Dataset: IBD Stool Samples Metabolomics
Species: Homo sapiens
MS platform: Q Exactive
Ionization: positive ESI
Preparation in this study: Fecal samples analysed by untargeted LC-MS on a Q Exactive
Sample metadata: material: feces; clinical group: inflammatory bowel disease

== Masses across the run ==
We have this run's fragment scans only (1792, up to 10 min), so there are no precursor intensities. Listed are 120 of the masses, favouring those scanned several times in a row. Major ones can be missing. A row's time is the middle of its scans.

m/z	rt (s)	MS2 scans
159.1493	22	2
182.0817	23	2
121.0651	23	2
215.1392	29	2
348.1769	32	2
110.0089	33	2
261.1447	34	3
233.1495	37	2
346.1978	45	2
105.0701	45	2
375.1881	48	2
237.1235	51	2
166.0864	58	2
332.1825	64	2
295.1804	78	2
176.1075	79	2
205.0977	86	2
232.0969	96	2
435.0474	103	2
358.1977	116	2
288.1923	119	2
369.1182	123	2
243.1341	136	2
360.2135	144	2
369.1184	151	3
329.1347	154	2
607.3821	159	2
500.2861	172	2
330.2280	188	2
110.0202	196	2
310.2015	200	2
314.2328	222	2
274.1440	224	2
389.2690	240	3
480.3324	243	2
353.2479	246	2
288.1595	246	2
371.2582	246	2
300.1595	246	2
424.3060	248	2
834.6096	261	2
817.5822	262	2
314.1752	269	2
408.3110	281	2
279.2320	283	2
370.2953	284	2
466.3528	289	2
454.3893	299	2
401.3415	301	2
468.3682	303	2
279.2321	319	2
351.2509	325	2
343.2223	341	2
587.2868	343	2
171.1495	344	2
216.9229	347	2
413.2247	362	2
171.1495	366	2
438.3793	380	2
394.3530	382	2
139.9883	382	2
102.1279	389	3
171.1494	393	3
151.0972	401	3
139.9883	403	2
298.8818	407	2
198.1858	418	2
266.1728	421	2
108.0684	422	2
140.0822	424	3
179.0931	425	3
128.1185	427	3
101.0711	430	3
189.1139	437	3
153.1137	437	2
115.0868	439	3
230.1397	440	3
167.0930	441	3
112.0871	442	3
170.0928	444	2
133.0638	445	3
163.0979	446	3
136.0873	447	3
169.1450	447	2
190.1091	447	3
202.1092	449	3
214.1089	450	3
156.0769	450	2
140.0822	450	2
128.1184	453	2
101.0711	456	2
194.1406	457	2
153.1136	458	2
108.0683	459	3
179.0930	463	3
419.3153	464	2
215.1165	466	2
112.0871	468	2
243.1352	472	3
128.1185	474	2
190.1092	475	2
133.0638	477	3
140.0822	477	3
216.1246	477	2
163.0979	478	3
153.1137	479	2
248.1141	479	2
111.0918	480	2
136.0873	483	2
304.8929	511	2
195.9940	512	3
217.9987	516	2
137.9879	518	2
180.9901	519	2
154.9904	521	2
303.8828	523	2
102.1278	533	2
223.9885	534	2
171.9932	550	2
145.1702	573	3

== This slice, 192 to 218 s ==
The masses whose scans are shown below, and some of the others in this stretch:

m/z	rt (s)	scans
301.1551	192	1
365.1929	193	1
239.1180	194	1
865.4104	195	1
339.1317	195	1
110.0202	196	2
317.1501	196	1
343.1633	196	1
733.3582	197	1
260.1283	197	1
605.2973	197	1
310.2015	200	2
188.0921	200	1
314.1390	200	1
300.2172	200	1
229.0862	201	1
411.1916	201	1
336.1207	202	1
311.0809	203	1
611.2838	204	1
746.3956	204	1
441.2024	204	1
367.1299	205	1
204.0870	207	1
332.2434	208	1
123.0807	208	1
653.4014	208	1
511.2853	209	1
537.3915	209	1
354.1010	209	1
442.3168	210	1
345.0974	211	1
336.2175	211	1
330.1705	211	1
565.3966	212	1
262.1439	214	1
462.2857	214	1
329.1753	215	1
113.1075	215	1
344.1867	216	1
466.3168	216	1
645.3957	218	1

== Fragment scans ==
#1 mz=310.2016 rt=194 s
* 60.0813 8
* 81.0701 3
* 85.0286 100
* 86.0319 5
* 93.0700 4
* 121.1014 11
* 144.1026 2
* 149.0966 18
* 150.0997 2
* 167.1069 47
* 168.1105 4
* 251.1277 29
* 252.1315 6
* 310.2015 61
[M+H]+ of CAR 10:3, C17H27NO4 (rule-based lipid annotation).
Fragment ions:
- 60.0813 = C3H10N+
- 85.0286 = C4H5O2+
- 121.1014 = C9H13+
- 149.0966 = C10H13O+
- 167.1069 = C10H15O2+
- 251.1277 = C14H19O4+ (C3H9N lost)
- 310.2015 = C17H28NO4+ precursor

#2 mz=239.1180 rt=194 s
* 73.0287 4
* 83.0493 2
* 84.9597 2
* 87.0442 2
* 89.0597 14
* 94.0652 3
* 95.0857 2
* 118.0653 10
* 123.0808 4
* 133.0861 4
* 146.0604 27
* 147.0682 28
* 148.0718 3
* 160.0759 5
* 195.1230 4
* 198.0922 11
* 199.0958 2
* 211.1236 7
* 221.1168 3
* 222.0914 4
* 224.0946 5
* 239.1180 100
Ion formula C15H15N2O+; adduct and structure open.
Fragment ions:
- 83.0493 = C5H7O+
- 94.0652 = C6H8N+
- 95.0857 = C7H11+
- 118.0653 = C8H8N+
- 123.0808 = C8H11O+
- 146.0604 = C9H8NO+ (C6H7N lost)
- 147.0682 = C9H9NO+•
- 160.0759 = C10H10NO+ (C5H5N lost)
- 198.0922 = C13H12NO+ (C2H3N lost)
- 211.1236 = C14H15N2+ (CO lost)
- 222.0914 = C15H12NO+ (NH3 lost)
- 224.0946 = C14H12N2O+•
- 239.1180 = C15H15N2O+ precursor

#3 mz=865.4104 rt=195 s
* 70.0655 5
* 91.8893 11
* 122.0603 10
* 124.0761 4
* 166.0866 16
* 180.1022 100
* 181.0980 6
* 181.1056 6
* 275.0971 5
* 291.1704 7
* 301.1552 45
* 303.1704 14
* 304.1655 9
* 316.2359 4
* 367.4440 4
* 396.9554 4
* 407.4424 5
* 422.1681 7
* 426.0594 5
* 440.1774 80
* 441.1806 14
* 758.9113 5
Fragments with one fitting formula: 122.0603 C7H8NO+, 70.0655 C4H8N+. Formula: undetermined. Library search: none.

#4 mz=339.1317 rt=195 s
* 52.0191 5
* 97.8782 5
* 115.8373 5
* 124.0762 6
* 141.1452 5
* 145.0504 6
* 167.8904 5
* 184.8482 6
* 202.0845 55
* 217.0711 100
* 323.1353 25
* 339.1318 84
Ion formula C17H20N2NaO4+; adduct and structure open. Another ion of the same compound would help confirm this.
Fragment ions:
- 52.0191 = C3H2N+
- 124.0762 = C7H10NO+
- 145.0504 = C6H9O4+
- 202.0845 = C10H13NNaO2+
- 217.0711 = C10H12NNaO3+•
- 339.1318 = C17H20N2NaO4+ precursor

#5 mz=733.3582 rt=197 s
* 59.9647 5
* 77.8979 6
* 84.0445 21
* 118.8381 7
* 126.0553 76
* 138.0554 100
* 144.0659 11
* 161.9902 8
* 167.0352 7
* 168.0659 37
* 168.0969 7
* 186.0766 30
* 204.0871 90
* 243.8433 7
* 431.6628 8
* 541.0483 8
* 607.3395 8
Fragments with one fitting formula: 168.0659 C8H10NO3+, 144.0659 C6H10NO3+, 138.0554 C7H8NO2+, 126.0553 C6H8NO2+, 84.0445 C4H6NO+. Possible markers: 84.0445 (glutamate or glutamine fragment). Formula: undetermined. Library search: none.

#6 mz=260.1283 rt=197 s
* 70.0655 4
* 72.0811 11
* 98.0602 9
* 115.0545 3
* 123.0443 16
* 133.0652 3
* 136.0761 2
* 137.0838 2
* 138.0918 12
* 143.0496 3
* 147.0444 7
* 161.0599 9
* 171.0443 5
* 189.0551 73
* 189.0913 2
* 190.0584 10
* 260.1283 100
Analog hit: Piperyline | O=C(C=CC=Cc1ccc2c(c1)OCO2)N1CCCC1 | [M+H]+ | delta -12.0000 | -C. Likely C15H17NO3, observed as [M+H]+. The scaffold is a hypothesis.
Fragment ions:
- 98.0602 = C5H8NO+
- 115.0545 = C9H7+
- 123.0443 = C7H7O2+
- 133.0652 = C9H9O+
- 136.0761 = C8H10NO+
- 143.0496 = C10H7O+
- 147.0444 = C9H7O2+
- 161.0599 = C10H9O2+ (C5H9NO lost)
- 171.0443 = C11H7O2+ (C4H11NO lost)
- 189.0551 = C11H9O3+ (C4H9N lost)
- 260.1283 = C15H18NO3+ precursor

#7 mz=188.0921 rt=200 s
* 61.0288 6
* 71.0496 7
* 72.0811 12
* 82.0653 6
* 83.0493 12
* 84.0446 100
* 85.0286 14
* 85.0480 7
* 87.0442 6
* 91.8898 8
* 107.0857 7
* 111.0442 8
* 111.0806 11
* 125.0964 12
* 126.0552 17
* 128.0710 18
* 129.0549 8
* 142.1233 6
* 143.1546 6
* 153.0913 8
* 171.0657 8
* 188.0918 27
Ion formula C8H14NO4+; adduct and structure open.
Structure candidates for C8H15NO5 [M+H-H2O]+, most likely first:
- 2-(Acetylamino)-2,6-Dideoxy-Alpha-Galactopyranose, CC(=O)NC1C(O)OC(C)C(O)C1O 20%
- N-(3,4,5-trihydroxy-6-methyloxan-2-yl)acetamide, CC(=O)NC1OC(C)C(O)C(O)C1O 7%
- 3-acetamido-3,6-dideoxy-glucose, CC(=O)NC1C(O)C(C)OC(O)C1O 4%
- something else 69%
Fragment ions:
- 61.0288 = C2H5O2+
- 71.0496 = C4H7O+
- 72.0811 = C4H10N+
- 82.0653 = C5H8N+
- 83.0493 = C5H7O+
- 84.0446 = C4H6NO+
- 85.0286 = C4H5O2+
- 87.0442 = C4H7O2+
- 111.0442 = C6H7O2+ (C2H7NO2 lost)
- 111.0806 = C7H11O+ (CH3NO3 lost)
- 126.0552 = C6H8NO2+ (C2H6O2 lost)
- 128.0710 = C6H10NO2+ (C2H4O2 lost)
- 129.0549 = C6H9O3+ (C2H5NO lost)
- 171.0657 = C8H11O4+ (NH3 lost)
- 188.0918 = C8H14NO4+ precursor

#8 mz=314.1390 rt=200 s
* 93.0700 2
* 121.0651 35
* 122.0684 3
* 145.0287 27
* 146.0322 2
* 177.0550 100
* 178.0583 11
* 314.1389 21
feruloyltyramine, C18H19NO4, [M+H]+, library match (level 2). SMILES COc1cc(C=CC(O)=NCCc2ccc(O)cc2)ccc1O.
Fragment ions:
- 93.0700 = C7H9+
- 121.0651 = C8H9O+ (*CCc1ccc(O)cc1)
- 145.0287 = C9H5O2+
- 177.0550 = C10H9O3+
- 314.1389 = C18H20NO4+ precursor

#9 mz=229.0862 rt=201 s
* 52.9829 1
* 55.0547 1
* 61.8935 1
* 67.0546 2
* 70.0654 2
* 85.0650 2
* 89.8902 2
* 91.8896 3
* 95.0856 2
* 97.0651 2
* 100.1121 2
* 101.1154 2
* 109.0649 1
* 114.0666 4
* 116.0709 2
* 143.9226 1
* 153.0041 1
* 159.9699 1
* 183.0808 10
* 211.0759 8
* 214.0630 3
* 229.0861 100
Precursor loses H2O to 211.0759, CH2O2 to 183.0808. Fragments with one fitting formula: 114.0666 C4H8N3O+, 109.0649 C7H9O+, 100.1121 C6H14N+, 97.0651 C6H9O+, 70.0654 C4H8N+, 67.0546 C5H7+, 55.0547 C4H7+. Possible markers: 70.0654 (proline immonium). Formula: undetermined. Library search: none.

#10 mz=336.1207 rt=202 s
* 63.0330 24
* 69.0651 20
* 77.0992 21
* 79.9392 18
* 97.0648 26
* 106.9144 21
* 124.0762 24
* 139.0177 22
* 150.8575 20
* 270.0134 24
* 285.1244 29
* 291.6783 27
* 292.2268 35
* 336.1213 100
Appears at about the same time as scan 8, and the two masses fit one molecule, C18H19NO4, as [M+H]+ there and [M+Na]+ here. That would make the ion C18H19NNaO4+.

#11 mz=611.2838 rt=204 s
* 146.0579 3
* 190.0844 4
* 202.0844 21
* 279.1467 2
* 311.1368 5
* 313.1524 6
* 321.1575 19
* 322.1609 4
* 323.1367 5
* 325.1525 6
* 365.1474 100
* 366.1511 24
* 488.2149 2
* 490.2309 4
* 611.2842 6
Likely formula C33H40N4O6 ([M+Na]+, ion C33H40N4NaO6+). Class: Tetrapyrroles and derivatives.
Structure candidates for C33H40N4O6 [M+Na]+, most likely first:
- C=CC1=C(C)C(Cc2[nH]c(Cc3[nH]c(CC4NC(=O)C(C)=C4C=C)c(C)c3CCC(=O)O)c(CCC(=O)O)c2C)NC1=O 46%
- C=CC1=C(C)C(Cc2[nH]c(Cc3[nH]c(CC4NC(=O)C(C=C)=C4C)c(C)c3CCC(=O)O)c(CCC(=O)O)c2C)NC1=O (in silico) 4%
- something else 50%
Fragment ions:
- 190.0844 = C9H13NNaO2+
- 202.0844 = C10H13NNaO2+
- 611.2842 = C33H40N4NaO6+ precursor

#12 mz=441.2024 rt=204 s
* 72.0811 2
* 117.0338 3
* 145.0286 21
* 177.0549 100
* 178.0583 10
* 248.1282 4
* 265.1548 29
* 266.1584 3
[M+H]+ of Diferuloyl putrescine (C24H28N2O6); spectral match. c1(O)ccc(C=CC(=O)NCCCCNC(=O)C=Cc2ccc(O)c(OC)c2)cc1OC. Class: Benzenoids > Phenols.
Fragment ions:
- 117.0338 = C8H5O+
- 145.0286 = C9H5O2+
- 177.0549 = C10H9O3+ feruloyl acylium
- 248.1282 = C14H18NO3+ (*CCCCNC(=O)C=Cc1ccc(O)c(OC)c1)
- 265.1548 = C14H21N2O3+ (*NCCCCNC(=O)C=Cc1ccc(O)c(OC)c1)

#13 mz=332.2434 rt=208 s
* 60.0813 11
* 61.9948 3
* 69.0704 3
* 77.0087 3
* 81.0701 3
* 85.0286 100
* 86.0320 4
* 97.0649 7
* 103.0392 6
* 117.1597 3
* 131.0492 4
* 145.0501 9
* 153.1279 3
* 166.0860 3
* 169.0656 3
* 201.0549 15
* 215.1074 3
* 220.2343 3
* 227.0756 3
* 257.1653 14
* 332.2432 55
CAR 10:0;O, C17H33NO5, [M+H]+; acylcarnitine by its class-specific fragments.
Fragment ions:
- 60.0813 = C3H10N+
- 85.0286 = C4H5O2+
- 97.0649 = C6H9O+
- 103.0392 = C4H7O3+
- 145.0501 = C6H9O4+
- 332.2432 = C17H34NO5+ precursor

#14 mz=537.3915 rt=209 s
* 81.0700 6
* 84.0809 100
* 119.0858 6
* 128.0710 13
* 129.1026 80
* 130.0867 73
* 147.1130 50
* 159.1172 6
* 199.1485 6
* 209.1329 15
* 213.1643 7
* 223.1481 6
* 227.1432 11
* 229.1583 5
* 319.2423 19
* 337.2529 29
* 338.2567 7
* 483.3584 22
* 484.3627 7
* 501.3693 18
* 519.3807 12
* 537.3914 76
Level 2: Lys-CA | C30H52N2O6 | [M+H]+ | CC(CCC(=O)NC(CCCCN)C(=O)O)C1CCC2C3C(O)CC4CC(O)CCC4(C)C3CC(O)C12C Alternative with the same formula: Lys-bMCA (CC(CCC(=O)NC(CCCCN)C(=O)O)C1CCC2C3C(O)C(O)C4CC(O)CCC4(C)C3CCC12C).
Fragment ions:
- 81.0700 = C6H9+
- 84.0809 = C5H10N+
- 119.0858 = C9H11+
- 128.0710 = C6H10NO2+
- 129.1026 = C6H13N2O+
- 130.0867 = C6H12NO2+
- 147.1130 = C6H15N2O2+
- 159.1172 = C12H15+
- 199.1485 = C15H19+
- 209.1329 = C16H17+
- 213.1643 = C16H21+
- 223.1481 = C17H19+
- 227.1432 = C16H19O+
- 229.1583 = C16H21O+
- 483.3584 = C30H47N2O3+ (3 H2O lost)
- 501.3693 = C30H49N2O4+ (2 H2O lost)
- 519.3807 = C30H51N2O5+ (H2O lost)
- 537.3914 = C30H53N2O6+ precursor

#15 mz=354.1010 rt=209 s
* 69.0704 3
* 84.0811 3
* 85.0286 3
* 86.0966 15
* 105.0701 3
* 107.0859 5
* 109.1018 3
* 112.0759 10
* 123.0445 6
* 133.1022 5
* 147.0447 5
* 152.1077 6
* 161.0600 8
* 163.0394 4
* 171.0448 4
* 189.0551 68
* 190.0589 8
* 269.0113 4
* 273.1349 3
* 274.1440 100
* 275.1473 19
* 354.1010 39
Likely formula C16H19NO6S ([M+H]+, ion C16H20NO6S+).
Structure candidates for C16H19NO6S [M+H]+, most likely first:
- O=C(C=CC=Cc1ccc(OS(=O)(=O)O)c(O)c1)N1CCCCC1 (in silico) 6%
- O=C(C=CC=Cc1ccc(O)c(OS(=O)(=O)O)c1)N1CCCCC1 (in silico) 5%
- something else 89%
Fragment ions:
- 86.0966 = C5H12N+
- 107.0859 = C8H11+
- 112.0759 = C6H10NO+
- 123.0445 = C7H7O2+
- 133.1022 = C10H13+
- 147.0447 = C9H7O2+
- 152.1077 = C9H14NO+
- 161.0600 = C10H9O2+
- 171.0448 = C11H7O2+
- 189.0551 = C11H9O3+
- 269.0113 = C11H9O6S+ (C5H11N lost)
- 274.1440 = C16H20NO3+ (SO3 lost)
- 354.1010 = C16H20NO6S+ precursor

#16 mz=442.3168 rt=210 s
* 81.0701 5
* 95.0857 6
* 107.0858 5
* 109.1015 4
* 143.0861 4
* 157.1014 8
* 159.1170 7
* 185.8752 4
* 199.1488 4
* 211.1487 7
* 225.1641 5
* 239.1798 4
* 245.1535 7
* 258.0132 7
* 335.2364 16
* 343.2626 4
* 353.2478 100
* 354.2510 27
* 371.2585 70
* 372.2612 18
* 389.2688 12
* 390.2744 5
Tentatively CC(CCC(=O)O)C1CCC2C3C(O)C(O)C4CC(O)CCC4(C)C3CC(O)C12C (C24H40O6, [M+NH4]+). Class: Steroids and steroid derivatives.
Structure candidates for C24H40O6 [M+NH4]+, most likely first:
- CC(CCC(=O)O)C1CCC2C3C(O)C(O)C4CC(O)CCC4(C)C3CC(O)C12C 66%
- CC(CCC(=O)O)C1CCC2C3C(O)CC4(O)CC(O)CCC4(C)C3CC(O)C12C 4%
- 2b-Hydroxycholate, CC(CCC(=O)O)C1CCC2C3C(O)CC4CC(O)C(O)CC4(C)C3CC(O)C12C 3%
- something else 27%
Fragment ions:
- 81.0701 = C6H9+
- 95.0857 = C7H11+
- 107.0858 = C8H11+
- 143.0861 = C11H11+
- 157.1014 = C12H13+
- 159.1170 = C12H15+
- 211.1487 = C16H19+
- 225.1641 = C17H21+
- 239.1798 = C18H23+
- 343.2626 = C23H35O2+
- 353.2478 = C24H33O2+
- 371.2585 = C24H35O3+
- 389.2688 = C24H37O4+ (2 H2O + NH3 lost)

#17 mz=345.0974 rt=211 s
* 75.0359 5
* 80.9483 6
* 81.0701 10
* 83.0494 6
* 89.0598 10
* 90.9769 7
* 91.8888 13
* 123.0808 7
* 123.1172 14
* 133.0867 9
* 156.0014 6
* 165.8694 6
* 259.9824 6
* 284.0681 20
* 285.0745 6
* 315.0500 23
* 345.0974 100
Likely formula C18H16O7 ([M+H]+, ion C18H17O7+).

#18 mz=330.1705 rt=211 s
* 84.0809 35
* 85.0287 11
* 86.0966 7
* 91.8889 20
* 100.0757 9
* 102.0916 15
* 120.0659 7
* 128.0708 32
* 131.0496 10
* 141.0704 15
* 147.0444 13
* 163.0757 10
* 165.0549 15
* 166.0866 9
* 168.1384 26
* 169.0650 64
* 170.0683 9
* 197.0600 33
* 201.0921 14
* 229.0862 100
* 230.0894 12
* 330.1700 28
Likely formula C19H23NO4 ([M+H]+, ion C19H24NO4+).
Structure candidates for C19H23NO4 [M+H]+, most likely first:
- COc1cc(C=CC=CC=CC(=O)N2CCC(O)CC2)ccc1O (in silico) 9%
- COc1cc(C=CC=CC=CC(=O)N2CCCC(O)C2)ccc1O (in silico) 6%
- something else 85%
Fragment ions:
- 84.0809 = C5H10N+
- 85.0287 = C4H5O2+
- 86.0966 = C5H12N+
- 100.0757 = C5H10NO+
- 102.0916 = C5H12NO+
- 120.0659 = C4H10NO3+
- 128.0708 = C6H10NO2+
- 131.0496 = C9H7O+
- 141.0704 = C11H9+
- 147.0444 = C9H7O2+
- 163.0757 = C10H11O2+
- 165.0549 = C9H9O3+
- 166.0866 = C9H12NO2+
- 168.1384 = C10H18NO+
- 169.0650 = C12H9O+
- 197.0600 = C13H9O2+
- 201.0921 = C13H13O2+
- 229.0862 = C14H13O3+
- 330.1700 = C19H24NO4+ precursor

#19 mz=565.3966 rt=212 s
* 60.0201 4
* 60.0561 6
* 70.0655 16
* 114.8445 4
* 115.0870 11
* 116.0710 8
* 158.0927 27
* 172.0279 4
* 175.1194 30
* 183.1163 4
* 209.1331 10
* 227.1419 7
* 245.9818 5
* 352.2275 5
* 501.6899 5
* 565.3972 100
Arg-CA, CC(CCC(=O)NC(CCCNC(=N)N)C(=O)O)C1CCC2C3C(O)CC4CC(O)CCC4(C)C3CC(O)C12C or a close isomer (C30H52N4O6, [M+H]+). Class: Steroids and steroid derivatives.
Structure candidates for C30H52N4O6 [M+H]+, most likely first:
- Arg-CA, CC(CCC(=O)NC(CCCNC(=N)N)C(=O)O)C1CCC2C3C(O)CC4CC(O)CCC4(C)C3CC(O)C12C 18%
- CC(CCC(=O)NC(N)=NCCCC(N)C(=O)O)C1CCC2C3C(O)CC4CC(O)CCC4(C)C3CC(O)C12C 4%
- something else 78%
Fragment ions:
- 70.0655 = C4H8N+
- 115.0870 = C5H11N2O+
- 116.0710 = C5H10NO2+
- 158.0927 = C6H12N3O2+
- 175.1194 = C6H15N4O2+
- 183.1163 = C14H15+
- 209.1331 = C16H17+
- 227.1419 = C14H17N3+•
- 565.3972 = C30H53N4O6+ precursor

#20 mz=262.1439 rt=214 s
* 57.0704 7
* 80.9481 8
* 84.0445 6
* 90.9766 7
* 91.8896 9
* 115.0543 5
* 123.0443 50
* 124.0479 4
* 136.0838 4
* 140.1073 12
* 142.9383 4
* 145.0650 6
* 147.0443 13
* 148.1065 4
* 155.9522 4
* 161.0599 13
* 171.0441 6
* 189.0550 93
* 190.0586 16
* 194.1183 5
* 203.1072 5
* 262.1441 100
Likely formula C15H19NO3 ([M+H]+, ion C15H20NO3+). Class: Phenols.
Structure candidates for C15H19NO3 [M+H]+, most likely first:
- CC(C)CNC(=O)C=CC=Cc1ccc(O)c(O)c1 (in silico) 20%
- something else 80%
Fragment ions:
- 57.0704 = C4H9+
- 84.0445 = C4H6NO+
- 115.0543 = C9H7+
- 123.0443 = C7H7O2+
- 140.1073 = C8H14NO+
- 145.0650 = C10H9O+
- 147.0443 = C9H7O2+
- 161.0599 = C10H9O2+
- 189.0550 = C11H9O3+ (C4H11N lost)
- 194.1183 = C11H16NO2+ (C4H4O lost)
- 203.1072 = C13H15O2+ (C2H5NO lost)
- 262.1441 = C15H20NO3+ precursor

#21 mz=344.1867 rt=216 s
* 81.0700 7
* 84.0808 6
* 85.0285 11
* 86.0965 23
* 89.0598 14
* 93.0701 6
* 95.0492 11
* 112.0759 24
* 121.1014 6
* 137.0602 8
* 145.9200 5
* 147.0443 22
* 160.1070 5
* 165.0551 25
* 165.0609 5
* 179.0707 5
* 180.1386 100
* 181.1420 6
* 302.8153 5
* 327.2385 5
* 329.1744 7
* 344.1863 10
Best ion formula, uncertain: C20H26NO4+.
Fragment ions:
- 81.0700 = C6H9+
- 84.0808 = C5H10N+
- 85.0285 = C4H5O2+
- 86.0965 = C5H12N+
- 93.0701 = C7H9+
- 95.0492 = C6H7O+
- 112.0759 = C6H10NO+
- 121.1014 = C9H13+
- 137.0602 = C8H9O2+
- 147.0443 = C9H7O2+
- 165.0551 = C9H9O3+
- 179.0707 = C10H11O3+
- 180.1386 = C11H18NO+
- 344.1863 = C20H26NO4+ precursor

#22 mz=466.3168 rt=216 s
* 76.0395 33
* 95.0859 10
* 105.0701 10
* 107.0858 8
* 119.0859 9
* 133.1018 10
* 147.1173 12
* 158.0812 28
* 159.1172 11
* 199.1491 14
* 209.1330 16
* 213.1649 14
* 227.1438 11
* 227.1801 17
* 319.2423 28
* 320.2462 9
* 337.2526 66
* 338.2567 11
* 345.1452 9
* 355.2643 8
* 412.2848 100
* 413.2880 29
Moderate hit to glycocholic acid, CC(CCC(O)=NCC(=O)O)C1CCC2C3C(O)CC4CC(O)CCC4(C)C3CC(O)C12C; C26H43NO6 as [M+H]+. The formula is firmer than the structure. Belongs to Lipids and lipid-like molecules / Steroids and steroid derivatives.
Fragment ions:
- 76.0395 = C2H6NO2+
- 95.0859 = C7H11+
- 105.0701 = C8H9+
- 107.0858 = C8H11+
- 119.0859 = C9H11+
- 133.1018 = C10H13+
- 147.1173 = C11H15+
- 158.0812 = C7H12NO3+
- 159.1172 = C12H15+
- 199.1491 = C15H19+
- 209.1330 = C16H17+
- 213.1649 = C16H21+
- 227.1438 = C16H19O+
- 227.1801 = C17H23+
- 319.2423 = C24H31+
- 337.2526 = C24H33O+
- 355.2643 = C24H35O2+
- 412.2848 = C26H38NO3+ (3 H2O lost)

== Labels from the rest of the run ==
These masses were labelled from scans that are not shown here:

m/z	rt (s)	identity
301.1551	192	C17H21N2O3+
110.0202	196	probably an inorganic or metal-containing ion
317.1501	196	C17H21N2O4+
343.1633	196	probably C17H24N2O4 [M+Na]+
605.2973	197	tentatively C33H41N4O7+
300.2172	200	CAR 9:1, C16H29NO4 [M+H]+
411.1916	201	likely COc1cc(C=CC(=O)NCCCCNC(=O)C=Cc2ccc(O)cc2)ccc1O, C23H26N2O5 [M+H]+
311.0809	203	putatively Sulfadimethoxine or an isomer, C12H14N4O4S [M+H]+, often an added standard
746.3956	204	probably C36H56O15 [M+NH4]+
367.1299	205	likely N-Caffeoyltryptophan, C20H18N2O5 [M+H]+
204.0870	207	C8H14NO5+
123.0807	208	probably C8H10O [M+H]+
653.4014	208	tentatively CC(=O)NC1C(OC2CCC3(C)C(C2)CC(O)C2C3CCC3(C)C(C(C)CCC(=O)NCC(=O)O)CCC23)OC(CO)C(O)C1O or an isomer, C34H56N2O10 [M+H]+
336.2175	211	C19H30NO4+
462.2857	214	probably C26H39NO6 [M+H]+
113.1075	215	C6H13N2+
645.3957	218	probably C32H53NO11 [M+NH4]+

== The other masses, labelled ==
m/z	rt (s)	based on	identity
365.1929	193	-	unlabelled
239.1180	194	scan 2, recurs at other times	C15H15N2O+ (perhaps background, or a peak's tail)
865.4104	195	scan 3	unlabelled
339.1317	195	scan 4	probably C17H20N2NaO4+
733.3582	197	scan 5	unlabelled
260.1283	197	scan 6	probably C15H17NO3 [M+H]+
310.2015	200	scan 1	CAR 10:3, C17H27NO4 [M+H]+
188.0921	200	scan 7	C8H14NO4+
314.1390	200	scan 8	putatively feruloyltyramine, C18H19NO4 [M+H]+
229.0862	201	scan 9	unlabelled
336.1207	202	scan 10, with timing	probably [M+Na]+ of the molecule that gives 314.1390 (putatively feruloyltyramine)
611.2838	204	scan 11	probably C33H40N4O6 [M+Na]+
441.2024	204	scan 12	putatively Diferuloyl putrescine, C24H28N2O6 [M+H]+
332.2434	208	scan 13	CAR 10:0;O, C17H33NO5 [M+H]+
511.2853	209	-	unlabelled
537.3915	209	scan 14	putatively Lys-CA or an isomer, C30H52N2O6 [M+H]+
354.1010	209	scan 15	probably C16H19NO6S [M+H]+
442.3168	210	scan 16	tentatively CC(CCC(=O)O)C1CCC2C3C(O)C(O)C4CC(O)CCC4(C)C3CC(O)C12C, C24H40O6 [M+NH4]+
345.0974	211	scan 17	probably C18H16O7 [M+H]+
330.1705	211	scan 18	probably C19H23NO4 [M+H]+
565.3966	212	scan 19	Arg-CA or an isomer, C30H52N4O6 [M+H]+
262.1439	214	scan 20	probably C15H19NO3 [M+H]+
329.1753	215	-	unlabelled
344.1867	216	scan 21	tentatively C20H26NO4+
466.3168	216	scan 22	tentatively glycocholic acid or an isomer, C26H43NO6 [M+H]+

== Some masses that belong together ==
- At 200 s, 2 masses probably come from one molecule, putatively feruloyltyramine (C18H19NO4): 314.1390 [M+H]+ and 336.1207 [M+Na]+.